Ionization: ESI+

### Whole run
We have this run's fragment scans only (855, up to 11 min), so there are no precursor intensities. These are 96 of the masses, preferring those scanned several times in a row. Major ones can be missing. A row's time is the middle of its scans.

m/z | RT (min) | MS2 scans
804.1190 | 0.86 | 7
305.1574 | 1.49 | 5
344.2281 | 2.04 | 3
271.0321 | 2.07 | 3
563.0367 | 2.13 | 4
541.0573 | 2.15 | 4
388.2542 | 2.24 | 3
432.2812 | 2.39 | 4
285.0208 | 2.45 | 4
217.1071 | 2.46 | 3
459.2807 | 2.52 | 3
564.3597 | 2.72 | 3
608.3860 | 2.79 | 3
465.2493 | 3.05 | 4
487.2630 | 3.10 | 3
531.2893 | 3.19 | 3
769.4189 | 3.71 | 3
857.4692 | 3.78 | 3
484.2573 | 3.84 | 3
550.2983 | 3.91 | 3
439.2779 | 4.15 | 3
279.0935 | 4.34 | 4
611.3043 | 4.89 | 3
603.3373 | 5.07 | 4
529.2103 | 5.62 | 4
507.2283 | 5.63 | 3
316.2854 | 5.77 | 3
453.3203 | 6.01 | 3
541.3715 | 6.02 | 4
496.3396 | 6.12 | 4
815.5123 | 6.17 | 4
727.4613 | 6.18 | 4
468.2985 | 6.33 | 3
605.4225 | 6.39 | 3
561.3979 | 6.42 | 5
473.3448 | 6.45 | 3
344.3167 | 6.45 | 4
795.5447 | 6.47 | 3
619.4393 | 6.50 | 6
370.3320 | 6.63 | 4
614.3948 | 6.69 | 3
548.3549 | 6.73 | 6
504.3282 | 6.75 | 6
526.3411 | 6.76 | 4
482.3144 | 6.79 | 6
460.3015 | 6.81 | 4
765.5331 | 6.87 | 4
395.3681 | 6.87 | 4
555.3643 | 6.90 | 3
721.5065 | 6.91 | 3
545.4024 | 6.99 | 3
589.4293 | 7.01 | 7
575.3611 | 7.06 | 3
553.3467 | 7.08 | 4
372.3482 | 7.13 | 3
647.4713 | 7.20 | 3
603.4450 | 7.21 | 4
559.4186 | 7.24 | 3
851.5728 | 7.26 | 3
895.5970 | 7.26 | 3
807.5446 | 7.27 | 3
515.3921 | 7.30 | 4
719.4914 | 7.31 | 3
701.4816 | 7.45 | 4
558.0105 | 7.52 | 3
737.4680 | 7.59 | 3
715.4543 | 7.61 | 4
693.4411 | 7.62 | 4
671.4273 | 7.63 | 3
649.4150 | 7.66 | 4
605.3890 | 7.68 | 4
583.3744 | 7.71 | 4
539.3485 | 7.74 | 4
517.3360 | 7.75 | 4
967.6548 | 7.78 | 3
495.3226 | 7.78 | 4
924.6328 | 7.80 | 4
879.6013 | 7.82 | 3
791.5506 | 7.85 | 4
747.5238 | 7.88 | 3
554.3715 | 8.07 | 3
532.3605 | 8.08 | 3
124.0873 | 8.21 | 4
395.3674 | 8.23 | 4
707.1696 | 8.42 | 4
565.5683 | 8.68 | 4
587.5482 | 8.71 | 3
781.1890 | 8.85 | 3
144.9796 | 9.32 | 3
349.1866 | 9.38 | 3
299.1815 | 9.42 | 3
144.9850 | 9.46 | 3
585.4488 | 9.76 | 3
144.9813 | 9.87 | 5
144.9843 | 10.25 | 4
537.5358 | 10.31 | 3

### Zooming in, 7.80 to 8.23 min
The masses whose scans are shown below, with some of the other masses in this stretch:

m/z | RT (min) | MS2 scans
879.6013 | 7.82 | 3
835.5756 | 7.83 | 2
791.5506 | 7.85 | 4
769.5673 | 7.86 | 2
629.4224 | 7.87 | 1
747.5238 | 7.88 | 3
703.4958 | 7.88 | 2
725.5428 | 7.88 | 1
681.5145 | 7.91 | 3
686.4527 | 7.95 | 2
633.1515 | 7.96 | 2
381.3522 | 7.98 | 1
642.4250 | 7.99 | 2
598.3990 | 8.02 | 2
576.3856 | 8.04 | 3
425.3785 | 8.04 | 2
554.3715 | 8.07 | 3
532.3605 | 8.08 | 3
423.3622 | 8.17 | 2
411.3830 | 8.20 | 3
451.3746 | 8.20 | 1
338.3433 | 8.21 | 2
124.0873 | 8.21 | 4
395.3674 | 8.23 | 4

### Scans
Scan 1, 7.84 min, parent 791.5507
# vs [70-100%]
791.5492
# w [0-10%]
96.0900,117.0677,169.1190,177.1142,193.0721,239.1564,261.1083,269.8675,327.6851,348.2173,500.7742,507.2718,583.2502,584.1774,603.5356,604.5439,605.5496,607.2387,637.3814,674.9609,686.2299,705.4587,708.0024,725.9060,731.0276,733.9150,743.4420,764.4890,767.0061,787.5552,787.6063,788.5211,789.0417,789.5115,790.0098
Ion formula probably C41H80N2O10P+. A better scan would help confirm this.

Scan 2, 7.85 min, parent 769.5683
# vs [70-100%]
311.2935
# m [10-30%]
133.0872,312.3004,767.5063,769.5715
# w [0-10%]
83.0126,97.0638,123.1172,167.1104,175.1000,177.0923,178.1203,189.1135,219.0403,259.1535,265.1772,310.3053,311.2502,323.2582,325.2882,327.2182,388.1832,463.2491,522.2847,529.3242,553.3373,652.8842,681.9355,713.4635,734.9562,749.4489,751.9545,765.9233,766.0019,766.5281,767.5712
C40H81O13+; most likely C40H80O13 as [M+H]+. No structure assigned. A better scan would help confirm this. Estimated probability 0.81.
Chance of each structure for C40H80O13 [M+H]+:
- CCCCCCCCCCCCCCCCCC(=O)OCCOCCOCCOCCOCCOCCOCCOCCOCCOCCOCCO 0.38
- not listed 0.62

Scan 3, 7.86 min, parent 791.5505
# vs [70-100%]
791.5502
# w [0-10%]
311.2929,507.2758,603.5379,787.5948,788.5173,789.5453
Comes out with scan 2, and the two masses fit one molecule, C40H80O13, as [M+H]+ there and [M+Na]+ here. Without that clue: Ion formula probably C41H80N2O10P+. A better scan would help confirm this.

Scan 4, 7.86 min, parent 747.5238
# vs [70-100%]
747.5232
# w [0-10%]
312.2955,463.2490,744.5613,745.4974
Ion formula probably C38H76NaO12+. A better scan would help confirm this.

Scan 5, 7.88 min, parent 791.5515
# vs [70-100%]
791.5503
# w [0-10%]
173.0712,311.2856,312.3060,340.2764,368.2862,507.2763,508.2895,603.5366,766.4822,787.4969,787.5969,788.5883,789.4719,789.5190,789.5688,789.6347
Appears at about the same time as scan 2, and the two masses fit one molecule, C40H80O13, as [M+H]+ there and [M+Na]+ here. From this scan alone: Ion formula probably C41H80N2O10P+. A better scan would help confirm this.

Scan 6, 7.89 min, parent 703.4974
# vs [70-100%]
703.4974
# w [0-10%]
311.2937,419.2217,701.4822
C36H72NaO11+; most likely C36H72O11 as [M+Na]+. No structure assigned.

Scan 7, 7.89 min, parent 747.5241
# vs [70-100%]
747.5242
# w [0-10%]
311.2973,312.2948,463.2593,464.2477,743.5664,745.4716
Ion formula probably C38H76NaO12+. A better scan would help confirm this.

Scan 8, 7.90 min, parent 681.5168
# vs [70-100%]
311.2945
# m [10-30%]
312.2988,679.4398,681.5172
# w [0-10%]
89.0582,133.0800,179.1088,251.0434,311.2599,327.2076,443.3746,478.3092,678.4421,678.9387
Appears at about the same time as scan 6, and together they fit one molecule, C36H72O11, as [M+Na]+ there and [M+H]+ here. That would make the ion C36H73O11+.
Chance of each structure for C36H72O11 [M+H]+:
- CCCCCCCCCCCCCCCCCC(=O)OCCOCCOCCOCCOCCOCCOCCOCCOCCO 0.28
- not listed 0.72

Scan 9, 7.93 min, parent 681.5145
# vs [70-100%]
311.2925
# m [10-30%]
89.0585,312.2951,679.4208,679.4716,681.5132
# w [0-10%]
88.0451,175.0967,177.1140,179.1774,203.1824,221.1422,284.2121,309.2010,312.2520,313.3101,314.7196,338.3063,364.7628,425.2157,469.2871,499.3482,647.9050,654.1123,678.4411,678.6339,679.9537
Comes out with scan 6, and together they fit one molecule, C36H72O11, as [M+Na]+ there and [M+H]+ here. That would make the ion C36H73O11+.
Chance of each structure for C36H72O11 [M+H]+:
- CCCCCCCCCCCCCCCCCC(=O)OCCOCCOCCOCCOCCOCCOCCOCCOCCO 0.31
- not listed 0.69

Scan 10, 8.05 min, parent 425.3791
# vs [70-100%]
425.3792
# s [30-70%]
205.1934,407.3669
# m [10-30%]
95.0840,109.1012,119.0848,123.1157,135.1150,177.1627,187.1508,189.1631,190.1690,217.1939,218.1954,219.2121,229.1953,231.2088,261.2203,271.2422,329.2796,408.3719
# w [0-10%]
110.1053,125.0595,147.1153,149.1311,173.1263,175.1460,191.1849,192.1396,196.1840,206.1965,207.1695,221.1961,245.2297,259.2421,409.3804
Assigned ions: 407.3669 C30H47+, 217.1939 C16H25+, 189.1631 C14H21+, 177.1627 C13H21+. Ion formula probably C30H49O+.

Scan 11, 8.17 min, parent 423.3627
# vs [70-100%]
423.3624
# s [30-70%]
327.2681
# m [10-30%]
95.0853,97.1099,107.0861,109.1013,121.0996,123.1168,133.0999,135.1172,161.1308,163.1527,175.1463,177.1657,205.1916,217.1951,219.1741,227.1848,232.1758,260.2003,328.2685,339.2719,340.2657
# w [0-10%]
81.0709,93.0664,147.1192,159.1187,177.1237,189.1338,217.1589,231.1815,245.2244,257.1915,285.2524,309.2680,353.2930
Ion formula C30H47O+; adduct and structure open.

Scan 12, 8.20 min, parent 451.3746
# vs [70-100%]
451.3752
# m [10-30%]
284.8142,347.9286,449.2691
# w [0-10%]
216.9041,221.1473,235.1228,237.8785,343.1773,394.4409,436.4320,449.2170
Ion formula probably C26H52NaO4+. This ion alone may not settle the call.

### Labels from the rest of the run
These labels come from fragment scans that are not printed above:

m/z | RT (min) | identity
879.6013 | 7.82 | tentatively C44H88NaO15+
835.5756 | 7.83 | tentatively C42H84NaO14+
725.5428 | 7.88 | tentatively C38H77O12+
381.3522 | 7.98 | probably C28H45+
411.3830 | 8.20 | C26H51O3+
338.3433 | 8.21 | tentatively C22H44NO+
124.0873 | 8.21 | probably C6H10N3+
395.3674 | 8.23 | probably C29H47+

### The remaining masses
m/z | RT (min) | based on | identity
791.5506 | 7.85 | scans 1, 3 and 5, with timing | tentatively C41H80N2O10P+, though it may just be [M+Na]+ of the molecule that gives 769.5673 (C40H80O13)
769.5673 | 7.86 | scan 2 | probably C40H80O13 [M+H]+
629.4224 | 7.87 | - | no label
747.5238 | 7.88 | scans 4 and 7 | tentatively C38H76NaO12+
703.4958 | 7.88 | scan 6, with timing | probably [M+Na]+ of the molecule that gives 681.5145 (C36H72O11)
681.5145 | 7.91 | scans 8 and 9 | probably C36H72O11 [M+H]+
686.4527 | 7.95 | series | likely a PEG-type polymer or detergent, in a series with steps of C2H4O
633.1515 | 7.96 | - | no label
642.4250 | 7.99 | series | likely a PEG-type polymer or detergent, in a series with steps of C2H4O
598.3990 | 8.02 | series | likely a PEG-type polymer or detergent, in a series with steps of C2H4O
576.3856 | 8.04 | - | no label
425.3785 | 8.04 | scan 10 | tentatively C30H49O+
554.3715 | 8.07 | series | likely a PEG-type polymer or detergent, in a series with steps of C2H4O
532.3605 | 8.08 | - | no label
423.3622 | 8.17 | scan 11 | probably C30H47O+
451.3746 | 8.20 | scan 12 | tentatively C26H52NaO4+

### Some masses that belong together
- At 7.91 min, 2 masses probably come from one molecule, C36H72O11: 681.5145 [M+H]+ and 703.4958 [M+Na]+.